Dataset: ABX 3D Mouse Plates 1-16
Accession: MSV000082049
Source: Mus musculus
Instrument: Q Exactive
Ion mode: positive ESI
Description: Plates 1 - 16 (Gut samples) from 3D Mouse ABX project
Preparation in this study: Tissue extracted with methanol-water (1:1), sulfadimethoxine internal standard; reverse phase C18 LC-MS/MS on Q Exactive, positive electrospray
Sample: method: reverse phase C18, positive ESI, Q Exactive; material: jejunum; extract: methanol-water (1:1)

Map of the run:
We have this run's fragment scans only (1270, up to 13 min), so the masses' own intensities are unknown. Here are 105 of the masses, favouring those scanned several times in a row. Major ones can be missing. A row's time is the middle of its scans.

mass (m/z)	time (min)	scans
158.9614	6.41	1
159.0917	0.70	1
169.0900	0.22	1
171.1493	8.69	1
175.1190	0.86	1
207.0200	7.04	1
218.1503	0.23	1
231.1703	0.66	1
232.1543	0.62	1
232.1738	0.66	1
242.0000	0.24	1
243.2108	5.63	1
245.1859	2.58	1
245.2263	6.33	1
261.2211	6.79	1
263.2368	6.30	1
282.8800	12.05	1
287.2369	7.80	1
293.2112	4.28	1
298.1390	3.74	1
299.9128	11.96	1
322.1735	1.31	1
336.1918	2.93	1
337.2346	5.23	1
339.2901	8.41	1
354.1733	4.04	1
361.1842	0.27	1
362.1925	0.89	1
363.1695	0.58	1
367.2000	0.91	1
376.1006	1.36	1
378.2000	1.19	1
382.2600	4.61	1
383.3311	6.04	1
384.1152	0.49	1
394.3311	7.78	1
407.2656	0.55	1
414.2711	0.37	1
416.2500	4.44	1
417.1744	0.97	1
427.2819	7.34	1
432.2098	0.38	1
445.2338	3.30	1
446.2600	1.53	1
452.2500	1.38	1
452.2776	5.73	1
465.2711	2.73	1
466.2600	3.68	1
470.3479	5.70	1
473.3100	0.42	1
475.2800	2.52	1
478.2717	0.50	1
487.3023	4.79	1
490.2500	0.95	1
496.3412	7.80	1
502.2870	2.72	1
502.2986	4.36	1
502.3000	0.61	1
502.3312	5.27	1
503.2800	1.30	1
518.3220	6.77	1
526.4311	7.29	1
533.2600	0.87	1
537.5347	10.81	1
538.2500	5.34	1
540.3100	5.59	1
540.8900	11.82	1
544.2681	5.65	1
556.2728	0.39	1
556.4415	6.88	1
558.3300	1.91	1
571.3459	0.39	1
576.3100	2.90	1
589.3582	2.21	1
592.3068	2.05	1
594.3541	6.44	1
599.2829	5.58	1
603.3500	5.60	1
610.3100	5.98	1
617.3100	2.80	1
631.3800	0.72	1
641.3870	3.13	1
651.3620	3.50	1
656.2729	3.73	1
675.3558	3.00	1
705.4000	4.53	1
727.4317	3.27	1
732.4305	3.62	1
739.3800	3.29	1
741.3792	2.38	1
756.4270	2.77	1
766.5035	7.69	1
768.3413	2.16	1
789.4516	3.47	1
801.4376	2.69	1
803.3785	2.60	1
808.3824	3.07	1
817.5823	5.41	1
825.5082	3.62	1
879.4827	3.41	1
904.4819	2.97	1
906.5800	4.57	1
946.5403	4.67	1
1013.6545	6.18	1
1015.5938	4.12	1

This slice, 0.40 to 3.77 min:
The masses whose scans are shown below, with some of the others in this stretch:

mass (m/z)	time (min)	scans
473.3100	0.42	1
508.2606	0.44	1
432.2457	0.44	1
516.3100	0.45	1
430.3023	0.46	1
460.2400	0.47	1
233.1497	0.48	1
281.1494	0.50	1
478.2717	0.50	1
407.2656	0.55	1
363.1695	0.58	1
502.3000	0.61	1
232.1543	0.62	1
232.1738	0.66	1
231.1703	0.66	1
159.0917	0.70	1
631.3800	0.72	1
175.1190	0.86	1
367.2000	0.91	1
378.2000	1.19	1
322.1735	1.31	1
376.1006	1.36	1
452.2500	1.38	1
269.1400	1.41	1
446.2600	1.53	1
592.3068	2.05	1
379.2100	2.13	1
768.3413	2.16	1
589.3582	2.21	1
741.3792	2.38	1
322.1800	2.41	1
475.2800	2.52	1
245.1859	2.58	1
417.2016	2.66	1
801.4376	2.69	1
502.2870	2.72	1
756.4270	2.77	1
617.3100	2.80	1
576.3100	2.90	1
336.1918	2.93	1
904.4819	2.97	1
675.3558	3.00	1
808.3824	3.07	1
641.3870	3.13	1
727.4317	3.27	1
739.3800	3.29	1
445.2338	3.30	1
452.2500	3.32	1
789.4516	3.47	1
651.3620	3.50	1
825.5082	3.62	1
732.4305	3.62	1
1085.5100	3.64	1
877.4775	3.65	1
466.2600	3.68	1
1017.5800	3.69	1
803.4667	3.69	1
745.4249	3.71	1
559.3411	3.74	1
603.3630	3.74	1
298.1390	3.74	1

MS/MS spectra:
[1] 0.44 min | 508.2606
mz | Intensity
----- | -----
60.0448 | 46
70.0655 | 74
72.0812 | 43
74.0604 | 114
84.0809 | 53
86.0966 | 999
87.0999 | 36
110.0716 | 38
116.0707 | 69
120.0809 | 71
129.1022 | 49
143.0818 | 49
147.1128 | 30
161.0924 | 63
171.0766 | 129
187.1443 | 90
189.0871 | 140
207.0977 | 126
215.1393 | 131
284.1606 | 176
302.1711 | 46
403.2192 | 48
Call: Likely formula C20H37N5O10 ([M+H]+, ion C20H38N5O10+). Confidence 0.87.
Peaks: 403.2192 = C17H31N4O7+ | 302.1711 = C13H24N3O5+ | 284.1606 = C13H22N3O4+ | 215.1393 = C10H19N2O3+ | 207.0977 = C7H15N2O5+ | 189.0871 = C7H13N2O4+ | 187.1443 = C9H19N2O2+ | 171.0766 = C7H11N2O3+ | 161.0924 = C6H13N2O3+ | 143.0818 = C6H11N2O2+ | 120.0809 = C8H10N+ | 116.0707 = C5H10NO2+ | 86.0966 = C5H12N+ | 84.0809 = C5H10N+ | 74.0604 = C3H8NO+ | 72.0812 = C4H10N+ | 70.0655 = C4H8N+ | 60.0448 = C2H6NO+

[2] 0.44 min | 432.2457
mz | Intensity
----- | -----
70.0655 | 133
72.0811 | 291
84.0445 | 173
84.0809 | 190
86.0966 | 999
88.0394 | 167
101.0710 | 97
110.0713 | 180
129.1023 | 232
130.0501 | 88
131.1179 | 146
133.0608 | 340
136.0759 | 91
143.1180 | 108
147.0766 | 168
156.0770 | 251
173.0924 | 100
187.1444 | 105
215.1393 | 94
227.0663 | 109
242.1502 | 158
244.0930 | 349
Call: Likely formula C18H33N5O7 ([M+H]+, ion C18H34N5O7+). This scan alone may not settle the call. Confidence 0.93.
Ranked candidates for C18H33N5O7 [M+H]+: CC(C)CC(NC(=O)C(N)CCC(N)=O)C(=O)NC(C)C(=O)NC(C(=O)O)C(C)O (in silico), p=0.13 | CCC(C)C(NC(=O)C(N)CCC(N)=O)C(=O)NC(C)C(=O)NC(C(=O)O)C(C)O (in silico), p=0.04 | not listed, p=0.83
Peaks: 244.0930 = C9H14N3O5+ | 242.1502 = C11H20N3O3+ | 227.0663 = C9H11N2O5+ | 215.1393 = C10H19N2O3+ | 187.1444 = C9H19N2O2+ | 173.0924 = C7H13N2O3+ | 156.0770 = C6H10N3O2+ | 147.0766 = C5H11N2O3+ | 143.1180 = C7H15N2O+ | 136.0759 = C8H10NO+ | 133.0608 = C4H9N2O3+ | 131.1179 = C6H15N2O+ | 130.0501 = C5H8NO3+ | 110.0713 = C5H8N3+ | 101.0710 = C4H9N2O+ | 88.0394 = C3H6NO2+ | 86.0966 = C5H12N+ | 84.0809 = C5H10N+ | 84.0445 = C4H6NO+ | 72.0811 = C4H10N+ | 70.0655 = C4H8N+

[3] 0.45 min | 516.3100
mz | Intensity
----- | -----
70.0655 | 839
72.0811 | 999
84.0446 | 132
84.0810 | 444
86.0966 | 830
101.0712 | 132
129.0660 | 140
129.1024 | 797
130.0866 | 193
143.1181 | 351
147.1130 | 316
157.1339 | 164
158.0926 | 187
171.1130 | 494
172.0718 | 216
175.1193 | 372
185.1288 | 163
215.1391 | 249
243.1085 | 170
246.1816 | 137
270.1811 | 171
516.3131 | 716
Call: Small ions: 172.0718 C6H10N3O3+, 171.1130 C8H15N2O2+, 158.0926 C6H12N3O2+, 157.1339 C8H17N2O+, 147.1130 C6H15N2O2+, 143.1181 C7H15N2O+, 130.0866 C6H12NO2+, 129.0660 C5H9N2O2+, 101.0712 C4H9N2O+, 86.0966 C5H12N+, 84.0810 C5H10N+, 84.0446 C4H6NO+, 72.0811 C4H10N+, 70.0655 C4H8N+. Formula candidates: C25H46N3O6S+, score 0.17.

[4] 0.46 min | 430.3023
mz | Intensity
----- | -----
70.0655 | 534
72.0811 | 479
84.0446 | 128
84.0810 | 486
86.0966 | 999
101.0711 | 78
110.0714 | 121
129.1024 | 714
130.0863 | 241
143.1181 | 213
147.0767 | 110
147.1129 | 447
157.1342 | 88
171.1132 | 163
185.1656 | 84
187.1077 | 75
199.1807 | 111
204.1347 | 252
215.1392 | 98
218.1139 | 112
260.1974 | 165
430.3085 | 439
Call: [M+H]+ of C20H39N5O5; a weak lead is CCC(C)C(N)C(=O)NC(C(=O)NC(C)C(=O)NC(CCCCN)C(=O)O)C(C)C or something close to it. Confidence 0.52.
Peaks: 260.1974 = C12H26N3O3+ | 218.1139 = C8H16N3O4+ | 215.1392 = C10H19N2O3+ | 204.1347 = C8H18N3O3+ | 199.1807 = C11H23N2O+ | 187.1077 = C8H15N2O3+ | 185.1656 = C10H21N2O+ | 171.1132 = C8H15N2O2+ | 157.1342 = C8H17N2O+ | 147.1129 = C6H15N2O2+ | 147.0767 = C5H11N2O3+ | 143.1181 = C7H15N2O+ | 130.0863 = C6H12NO2+ | 110.0714 = C5H8N3+ | 101.0711 = C4H9N2O+ | 86.0966 = C5H12N+ | 84.0810 = C5H10N+ | 84.0446 = C4H6NO+ | 72.0811 = C4H10N+ | 70.0655 = C4H8N+

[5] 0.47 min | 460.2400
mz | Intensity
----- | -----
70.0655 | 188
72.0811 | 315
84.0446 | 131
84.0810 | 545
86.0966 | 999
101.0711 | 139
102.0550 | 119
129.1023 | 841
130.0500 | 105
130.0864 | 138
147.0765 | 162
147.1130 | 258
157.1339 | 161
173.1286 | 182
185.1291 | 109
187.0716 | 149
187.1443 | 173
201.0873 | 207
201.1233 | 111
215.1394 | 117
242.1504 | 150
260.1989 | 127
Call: Likely formula C19H33N5O8 ([M+H]+, ion C19H34N5O8+). Confidence 0.89.
Peaks: 242.1504 = C11H20N3O3+ | 215.1394 = C10H19N2O3+ | 201.1233 = C9H17N2O3+ | 201.0873 = C8H13N2O4+ | 187.1443 = C9H19N2O2+ | 187.0716 = C7H11N2O4+ | 185.1291 = C9H17N2O2+ | 173.1286 = C8H17N2O2+ | 157.1339 = C8H17N2O+ | 147.1130 = C6H15N2O2+ | 147.0765 = C5H11N2O3+ | 130.0864 = C6H12NO2+ | 130.0500 = C5H8NO3+ | 102.0550 = C4H8NO2+ | 101.0711 = C4H9N2O+ | 86.0966 = C5H12N+ | 84.0810 = C5H10N+ | 84.0446 = C4H6NO+ | 72.0811 = C4H10N+ | 70.0655 = C4H8N+

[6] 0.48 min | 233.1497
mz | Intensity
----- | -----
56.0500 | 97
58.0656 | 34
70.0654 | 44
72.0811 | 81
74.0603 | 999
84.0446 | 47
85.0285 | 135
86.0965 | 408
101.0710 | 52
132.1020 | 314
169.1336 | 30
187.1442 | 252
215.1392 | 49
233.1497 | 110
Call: Likely formula C10H20N2O4 ([M+H]+, ion C10H21N2O4+). Confidence 0.97. Likely class: Carboxylic acids and derivatives.
Peaks: 233.1497 = precursor | 215.1392 = C10H19N2O3+ loss of H2O | 187.1442 = C9H19N2O2+ loss of CH2O2 | 132.1020 = C6H14NO2+ | 101.0710 = C4H9N2O+ | 86.0965 = C5H12N+ | 85.0285 = C4H5O2+ | 84.0446 = C4H6NO+ | 74.0603 = C3H8NO+ | 72.0811 = C4H10N+ | 70.0654 = C4H8N+ | 56.0500 = C3H6N+

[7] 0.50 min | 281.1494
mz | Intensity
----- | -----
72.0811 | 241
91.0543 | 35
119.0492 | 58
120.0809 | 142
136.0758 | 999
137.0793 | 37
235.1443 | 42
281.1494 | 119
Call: [M+H]+ of C14H20N2O4; a weak lead is Val-Tyr, CC(C)C(N)C(=O)NC(Cc1ccc(O)cc1)C(=O)O or something close to it. Confidence 0.69.
Ranked candidates for C14H20N2O4 [M+H]+: Val-Tyr, CC(C)C(N)C(=O)NC(Cc1ccc(O)cc1)C(=O)O, p=0.22 | Tyrosyl-Valine, CC(C)C(NC(=O)C(N)Cc1ccc(O)cc1)C(=O)O, p=0.05 | not listed, p=0.73
Peaks: 281.1494 = precursor | 235.1443 = C13H19N2O2+ loss of CH2O2 | 136.0758 = C8H10NO+ | 120.0809 = C8H10N+ | 119.0492 = C8H7O+ | 72.0811 = C4H10N+

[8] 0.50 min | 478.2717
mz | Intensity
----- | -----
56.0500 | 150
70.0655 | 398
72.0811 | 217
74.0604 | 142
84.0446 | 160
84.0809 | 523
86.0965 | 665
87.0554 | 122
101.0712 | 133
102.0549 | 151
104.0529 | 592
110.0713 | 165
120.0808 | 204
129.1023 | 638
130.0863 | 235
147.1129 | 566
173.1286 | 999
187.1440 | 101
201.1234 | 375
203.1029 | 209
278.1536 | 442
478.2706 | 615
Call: Likely formula C20H39N5O6S ([M+H]+, ion C20H40N5O6S+). Confidence 0.84. Likely class: Polypeptides.
Ranked candidates for C20H39N5O6S [M+H]+: CCC(C)C(NC(=O)C(N)CO)C(=O)NC(CCSC)C(=O)NC(CCCCN)C(=O)O (in silico), p=0.06 | CSCCC(NC(=O)C(CC(C)C)NC(=O)C(N)CO)C(=O)NC(CCCCN)C(=O)O (in silico), p=0.04 | not listed, p=0.90
Peaks: 478.2706 = precursor | 278.1536 = C11H24N3O3S+ | 203.1029 = C8H15N2O4+ | 201.1234 = C9H17N2O3+ | 187.1440 = C9H19N2O2+ | 173.1286 = C8H17N2O2+ | 147.1129 = C6H15N2O2+ | 130.0863 = C6H12NO2+ | 120.0808 = C8H10N+ | 110.0713 = C5H8N3+ | 104.0529 = C4H10NS+ | 102.0549 = C4H8NO2+ | 101.0712 = C4H9N2O+ | 87.0554 = C3H7N2O+ | 86.0965 = C5H12N+ | 84.0809 = C5H10N+ | 84.0446 = C4H6NO+ | 74.0604 = C3H8NO+ | 72.0811 = C4H10N+ | 70.0655 = C4H8N+ | 56.0500 = C3H6N+

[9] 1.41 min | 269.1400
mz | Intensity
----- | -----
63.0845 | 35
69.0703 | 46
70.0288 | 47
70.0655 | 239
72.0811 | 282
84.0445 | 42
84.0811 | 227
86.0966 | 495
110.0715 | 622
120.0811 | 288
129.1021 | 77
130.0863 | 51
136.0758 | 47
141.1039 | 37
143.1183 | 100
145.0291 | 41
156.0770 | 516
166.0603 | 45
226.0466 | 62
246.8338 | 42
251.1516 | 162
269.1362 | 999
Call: Small ions: 143.1183 C7H15N2O+, 136.0758 C8H10NO+, 120.0811 C8H10N+, 110.0715 C5H8N3+, 86.0966 C5H12N+, 84.0811 C5H10N+, 84.0445 C4H6NO+, 72.0811 C4H10N+, 70.0655 C4H8N+, 70.0288 C3H4NO+, 69.0703 C5H9+.

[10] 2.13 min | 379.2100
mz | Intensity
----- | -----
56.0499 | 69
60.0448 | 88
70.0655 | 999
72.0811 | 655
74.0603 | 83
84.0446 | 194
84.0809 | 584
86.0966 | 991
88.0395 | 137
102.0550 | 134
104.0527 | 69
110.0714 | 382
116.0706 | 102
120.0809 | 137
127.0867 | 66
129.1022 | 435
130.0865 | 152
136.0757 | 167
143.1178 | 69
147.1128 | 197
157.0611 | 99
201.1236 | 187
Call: Small ions: 157.0611 C6H9N2O3+, 147.1128 C6H15N2O2+, 143.1178 C7H15N2O+, 136.0757 C8H10NO+, 130.0865 C6H12NO2+, 127.0867 C6H11N2O+, 120.0809 C8H10N+, 116.0706 C5H10NO2+, 110.0714 C5H8N3+, 102.0550 C4H8NO2+, 88.0395 C3H6NO2+, 86.0966 C5H12N+, 84.0809 C5H10N+, 84.0446 C4H6NO+, 74.0603 C3H8NO+, 72.0811 C4H10N+, 70.0655 C4H8N+, 60.0448 C2H6NO+, 56.0499 C3H6N+.

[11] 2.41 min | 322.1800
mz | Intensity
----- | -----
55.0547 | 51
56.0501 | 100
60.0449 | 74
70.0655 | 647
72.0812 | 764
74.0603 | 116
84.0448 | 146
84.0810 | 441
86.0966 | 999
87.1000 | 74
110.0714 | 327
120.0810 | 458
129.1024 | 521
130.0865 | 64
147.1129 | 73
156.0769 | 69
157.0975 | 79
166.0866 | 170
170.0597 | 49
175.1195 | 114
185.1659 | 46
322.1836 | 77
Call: Formula candidates: C21H24NO2+, score 0.73; C13H28N3O4S+, score 0.20. If right, neutral C21H23NO2, [M+H]+. If C21H24NO2+: assigned product ions: 170.0597 C11H8NO+, 166.0866 C9H12NO2+, 130.0865 C6H12NO2+, 120.0810 C8H10N+, 86.0966 C5H12N+, 84.0810 C5H10N+, 84.0448 C4H6NO+, 74.0603 C3H8NO+, 72.0812 C4H10N+, 70.0655 C4H8N+, 60.0449 C2H6NO+, 56.0501 C3H6N+, 55.0547 C4H7+.

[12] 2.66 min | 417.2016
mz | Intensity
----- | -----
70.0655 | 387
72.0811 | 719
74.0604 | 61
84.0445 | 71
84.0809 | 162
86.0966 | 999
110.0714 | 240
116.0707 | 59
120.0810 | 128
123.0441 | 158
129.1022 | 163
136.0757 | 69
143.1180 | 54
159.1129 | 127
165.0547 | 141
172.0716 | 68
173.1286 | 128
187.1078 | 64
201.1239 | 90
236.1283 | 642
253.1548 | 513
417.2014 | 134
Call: Likely formula C22H28N2O6 ([M+H]+, ion C22H29N2O6+). Confidence 0.89.
Ranked candidates for C22H28N2O6 [M+H]+: O=C(CCc1ccc(O)c(O)c1)NCCCCNC(=O)CCc1ccc(O)c(O)c1 (in silico), p=0.15 | O=C(CCc1ccc(O)cc1O)NCCCCNC(=O)CCc1ccc(O)cc1O, p=0.05 | not listed, p=0.80
Peaks: 417.2014 = precursor | 253.1548 = C13H21N2O3+ | 236.1283 = C13H18NO3+ | 201.1239 = C9H17N2O3+ | 187.1078 = C8H15N2O3+ | 173.1286 = C8H17N2O2+ | 165.0547 = C9H9O3+ | 159.1129 = C7H15N2O2+ | 143.1180 = C7H15N2O+ | 136.0757 = C8H10NO+ | 123.0441 = C7H7O2+ | 120.0810 = C8H10N+ | 116.0707 = C5H10NO2+ | 86.0966 = C5H12N+ | 84.0809 = C5H10N+ | 84.0445 = C4H6NO+ | 74.0604 = C3H8NO+ | 72.0811 = C4H10N+ | 70.0655 = C4H8N+

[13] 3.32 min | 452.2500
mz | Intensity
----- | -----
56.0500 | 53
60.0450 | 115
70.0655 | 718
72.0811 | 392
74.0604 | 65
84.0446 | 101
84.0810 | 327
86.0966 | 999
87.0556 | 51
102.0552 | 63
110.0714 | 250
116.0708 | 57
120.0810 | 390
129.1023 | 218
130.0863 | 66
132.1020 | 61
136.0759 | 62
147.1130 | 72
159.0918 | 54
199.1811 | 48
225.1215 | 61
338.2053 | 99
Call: Small ions: 159.0918 C10H11N2+, 147.1130 C6H15N2O2+, 136.0759 C8H10NO+, 132.1020 C6H14NO2+, 130.0863 C6H12NO2+, 120.0810 C8H10N+, 116.0708 C5H10NO2+, 110.0714 C5H8N3+, 102.0552 C4H8NO2+, 87.0556 C3H7N2O+, 86.0966 C5H12N+, 84.0810 C5H10N+, 84.0446 C4H6NO+, 74.0604 C3H8NO+, 72.0811 C4H10N+, 70.0655 C4H8N+, 60.0450 C2H6NO+, 56.0500 C3H6N+. Formula candidates: C21H34N5O6+, score 0.27.

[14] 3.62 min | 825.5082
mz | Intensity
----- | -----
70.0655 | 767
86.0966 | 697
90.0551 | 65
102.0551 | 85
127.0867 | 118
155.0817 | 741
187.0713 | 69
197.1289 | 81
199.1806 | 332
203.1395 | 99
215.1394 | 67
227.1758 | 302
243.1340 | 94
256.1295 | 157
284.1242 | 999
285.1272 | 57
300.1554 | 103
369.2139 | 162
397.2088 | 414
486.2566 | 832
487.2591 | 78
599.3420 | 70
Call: Ion formula probably C39H69N8O11+. Confidence 0.77.
Peaks: 486.2566 = C21H36N5O8+ | 300.1554 = C13H22N3O5+ | 284.1242 = C12H18N3O5+ | 256.1295 = C11H18N3O4+ | 243.1340 = C11H19N2O4+ | 227.1758 = C12H23N2O2+ | 215.1394 = C10H19N2O3+ | 203.1395 = C9H19N2O3+ | 199.1806 = C11H23N2O+ | 197.1289 = C10H17N2O2+ | 187.0713 = C7H11N2O4+ | 155.0817 = C7H11N2O2+ | 127.0867 = C6H11N2O+ | 102.0551 = C4H8NO2+ | 90.0551 = C3H8NO2+ | 86.0966 = C5H12N+ | 70.0655 = C4H8N+

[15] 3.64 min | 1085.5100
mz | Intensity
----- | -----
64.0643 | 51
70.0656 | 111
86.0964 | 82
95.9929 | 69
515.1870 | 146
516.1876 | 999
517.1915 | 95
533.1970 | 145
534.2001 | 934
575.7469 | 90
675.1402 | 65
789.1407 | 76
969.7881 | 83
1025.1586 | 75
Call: Small ions: 86.0964 C5H12N+, 70.0656 C4H8N+.

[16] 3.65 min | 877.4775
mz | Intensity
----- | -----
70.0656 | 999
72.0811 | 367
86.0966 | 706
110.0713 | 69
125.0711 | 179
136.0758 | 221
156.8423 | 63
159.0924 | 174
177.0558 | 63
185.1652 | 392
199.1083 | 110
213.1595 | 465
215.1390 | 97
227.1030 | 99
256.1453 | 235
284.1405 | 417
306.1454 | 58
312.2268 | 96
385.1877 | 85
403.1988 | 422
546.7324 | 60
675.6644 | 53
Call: [M+H]+ of C45H64N8O10; a weak lead is Spinorphin, CC(C)CC(N)C(=O)NC(C(=O)NC(C(=O)NC(Cc1ccc(O)cc1)C(=O)N1CCCC1C(=O)NC(Cc1c[nH]c2ccccc12)C(=O)NC(C(=O)O)C(C)O)C(C)C)C(C)C or something close to it. Confidence 0.70.
Peaks: 284.1405 = C16H18N3O2+ | 256.1453 = C15H18N3O+ | 227.1030 = C10H15N2O4+ | 215.1390 = C10H19N2O3+ | 213.1595 = C11H21N2O2+ | 199.1083 = C9H15N2O3+ | 185.1652 = C10H21N2O+ | 177.0558 = C10H9O3+ | 159.0924 = C10H11N2+ | 136.0758 = C8H10NO+ | 125.0711 = C6H9N2O+ | 110.0713 = C5H8N3+ | 86.0966 = C5H12N+ | 72.0811 = C4H10N+ | 70.0656 = C4H8N+

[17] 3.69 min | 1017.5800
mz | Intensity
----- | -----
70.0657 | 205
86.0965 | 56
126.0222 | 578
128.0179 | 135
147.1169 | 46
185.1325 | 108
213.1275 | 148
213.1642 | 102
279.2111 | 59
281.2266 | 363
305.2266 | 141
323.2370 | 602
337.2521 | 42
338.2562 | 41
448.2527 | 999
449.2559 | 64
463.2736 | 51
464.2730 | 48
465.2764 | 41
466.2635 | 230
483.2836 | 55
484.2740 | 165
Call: Small ions: 86.0965 C5H12N+, 70.0657 C4H8N+.

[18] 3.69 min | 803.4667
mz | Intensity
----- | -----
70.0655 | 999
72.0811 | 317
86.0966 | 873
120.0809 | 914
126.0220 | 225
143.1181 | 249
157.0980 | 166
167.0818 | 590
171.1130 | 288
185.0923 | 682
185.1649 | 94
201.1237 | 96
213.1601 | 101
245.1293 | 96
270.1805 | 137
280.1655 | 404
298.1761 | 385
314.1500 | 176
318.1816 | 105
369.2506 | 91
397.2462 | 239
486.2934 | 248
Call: Ion formula probably C39H63N8O10+. Confidence 0.59.
Peaks: 486.2934 = C22H40N5O7+ | 318.1816 = C17H24N3O3+ | 314.1500 = C17H20N3O3+ | 298.1761 = C14H24N3O4+ | 280.1655 = C14H22N3O3+ | 245.1293 = C14H17N2O2+ | 213.1601 = C11H21N2O2+ | 201.1237 = C9H17N2O3+ | 185.1649 = C10H21N2O+ | 185.0923 = C8H13N2O3+ | 171.1130 = C8H15N2O2+ | 167.0818 = C8H11N2O2+ | 157.0980 = C7H13N2O2+ | 143.1181 = C7H15N2O+ | 120.0809 = C8H10N+ | 86.0966 = C5H12N+ | 72.0811 = C4H10N+ | 70.0655 = C4H8N+

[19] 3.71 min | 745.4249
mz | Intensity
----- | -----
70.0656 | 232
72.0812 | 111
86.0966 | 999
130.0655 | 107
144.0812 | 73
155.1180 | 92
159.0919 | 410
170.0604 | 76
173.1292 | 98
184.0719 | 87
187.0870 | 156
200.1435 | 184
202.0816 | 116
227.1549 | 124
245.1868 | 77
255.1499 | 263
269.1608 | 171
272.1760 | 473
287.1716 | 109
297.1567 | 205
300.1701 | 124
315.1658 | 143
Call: Ion formula probably C36H57N8O9+. Confidence 0.53.
Peaks: 287.1716 = C12H23N4O4+ | 272.1760 = C16H22N3O+ | 255.1499 = C16H19N2O+ | 245.1868 = C12H25N2O3+ | 227.1549 = C15H19N2+ | 200.1435 = C14H18N+ | 187.0870 = C11H11N2O+ | 184.0719 = C7H10N3O3+ | 173.1292 = C8H17N2O2+ | 170.0604 = C11H8NO+ | 159.0919 = C10H11N2+ | 155.1180 = C8H15N2O+ | 144.0812 = C10H10N+ | 130.0655 = C9H8N+ | 86.0966 = C5H12N+ | 72.0812 = C4H10N+ | 70.0656 = C4H8N+

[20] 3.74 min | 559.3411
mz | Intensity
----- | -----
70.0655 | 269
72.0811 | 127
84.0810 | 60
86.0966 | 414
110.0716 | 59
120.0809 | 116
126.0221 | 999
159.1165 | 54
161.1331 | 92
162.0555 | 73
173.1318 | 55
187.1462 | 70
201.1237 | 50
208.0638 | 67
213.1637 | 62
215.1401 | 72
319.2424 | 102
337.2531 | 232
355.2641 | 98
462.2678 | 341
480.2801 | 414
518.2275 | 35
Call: Ion formula probably C28H51N2O7S+. Confidence 0.59.
Ranked candidates for C28H47NO7S [M+NH4]+: CC(CCC(=O)NCCS(=O)(=O)O)C1CCC2C3C(=O)CC4CC(OCCO)CCC4(C)C3CCC12C (in silico), p=0.11 | not listed, p=0.89
Peaks: 480.2801 = C26H42NO5S+ | 462.2678 = C26H40NO4S+ | 337.2531 = C16H37N2O3S+ | 319.2424 = C16H35N2O2S+ | 215.1401 = C10H19N2O3+ | 213.1637 = C16H21+ | 208.0638 = C7H14NO4S+ | 201.1237 = C9H17N2O3+ | 173.1318 = C13H17+ | 162.0555 = C9H8NO2+ | 161.1331 = C12H17+ | 159.1165 = C12H15+ | 126.0221 = C2H8NO3S+ | 120.0809 = C8H10N+ | 86.0966 = C5H12N+ | 84.0810 = C5H10N+ | 72.0811 = C4H10N+ | 70.0655 = C4H8N+

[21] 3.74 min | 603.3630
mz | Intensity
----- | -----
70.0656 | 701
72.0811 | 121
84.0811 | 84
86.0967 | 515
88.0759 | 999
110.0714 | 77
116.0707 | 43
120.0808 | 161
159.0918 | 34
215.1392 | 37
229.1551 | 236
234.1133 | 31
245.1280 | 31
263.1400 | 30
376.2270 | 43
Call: Small ions: 120.0808 C8H10N+, 110.0714 C5H8N3+, 88.0759 C4H10NO+, 86.0967 C5H12N+, 84.0811 C5H10N+, 72.0811 C4H10N+, 70.0656 C4H8N+. Formula candidates: C33H51N2O8+, score 0.13.

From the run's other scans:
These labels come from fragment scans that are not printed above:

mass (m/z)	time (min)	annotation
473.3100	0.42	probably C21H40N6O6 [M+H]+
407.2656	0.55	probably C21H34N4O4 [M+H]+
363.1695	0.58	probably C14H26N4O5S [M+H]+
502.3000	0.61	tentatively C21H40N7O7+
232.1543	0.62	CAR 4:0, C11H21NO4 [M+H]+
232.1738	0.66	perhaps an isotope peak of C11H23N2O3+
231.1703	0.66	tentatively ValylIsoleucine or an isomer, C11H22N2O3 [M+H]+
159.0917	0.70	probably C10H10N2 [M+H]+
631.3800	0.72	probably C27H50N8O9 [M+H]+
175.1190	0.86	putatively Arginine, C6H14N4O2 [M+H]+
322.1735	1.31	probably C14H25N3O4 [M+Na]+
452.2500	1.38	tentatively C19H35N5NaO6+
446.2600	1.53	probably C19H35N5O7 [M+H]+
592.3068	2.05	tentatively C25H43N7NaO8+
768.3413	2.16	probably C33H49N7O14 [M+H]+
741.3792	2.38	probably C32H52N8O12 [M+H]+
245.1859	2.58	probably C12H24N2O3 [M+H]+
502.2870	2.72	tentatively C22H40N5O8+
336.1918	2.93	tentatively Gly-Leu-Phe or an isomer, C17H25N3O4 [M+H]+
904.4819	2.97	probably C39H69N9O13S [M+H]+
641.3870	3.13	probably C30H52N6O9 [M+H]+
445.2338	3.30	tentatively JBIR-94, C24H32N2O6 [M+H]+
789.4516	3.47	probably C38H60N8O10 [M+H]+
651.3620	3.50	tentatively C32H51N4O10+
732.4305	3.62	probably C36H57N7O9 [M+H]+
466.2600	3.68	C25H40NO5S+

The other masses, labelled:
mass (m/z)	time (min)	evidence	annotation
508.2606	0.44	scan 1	probably C20H37N5O10 [M+H]+
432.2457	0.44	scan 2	probably C18H33N5O7 [M+H]+
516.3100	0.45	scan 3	unknown
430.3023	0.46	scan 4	tentatively CCC(C)C(N)C(=O)NC(C(=O)NC(C)C(=O)NC(CCCCN)C(=O)O)C(C)C or an isomer, C20H39N5O5 [M+H]+
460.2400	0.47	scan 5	probably C19H33N5O8 [M+H]+
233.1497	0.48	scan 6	probably C10H20N2O4 [M+H]+
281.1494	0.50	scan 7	tentatively Val-Tyr or an isomer, C14H20N2O4 [M+H]+
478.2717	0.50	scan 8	probably C20H39N5O6S [M+H]+
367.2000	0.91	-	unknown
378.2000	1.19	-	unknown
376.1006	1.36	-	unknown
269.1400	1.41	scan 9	unknown
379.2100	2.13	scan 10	unknown
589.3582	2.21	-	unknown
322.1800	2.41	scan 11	unknown
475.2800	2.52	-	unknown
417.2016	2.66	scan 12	probably C22H28N2O6 [M+H]+
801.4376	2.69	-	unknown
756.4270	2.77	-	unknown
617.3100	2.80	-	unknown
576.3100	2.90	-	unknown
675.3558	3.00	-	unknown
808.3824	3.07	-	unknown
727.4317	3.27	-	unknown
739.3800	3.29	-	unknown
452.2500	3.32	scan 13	unknown
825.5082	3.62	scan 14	tentatively C39H69N8O11+
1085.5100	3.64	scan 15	unknown
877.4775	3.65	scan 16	tentatively Spinorphin or an isomer, C45H64N8O10 [M+H]+
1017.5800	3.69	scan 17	unknown
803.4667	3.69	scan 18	tentatively C39H63N8O10+
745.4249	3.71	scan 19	tentatively C36H57N8O9+
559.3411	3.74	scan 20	tentatively C28H51N2O7S+
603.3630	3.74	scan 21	unknown
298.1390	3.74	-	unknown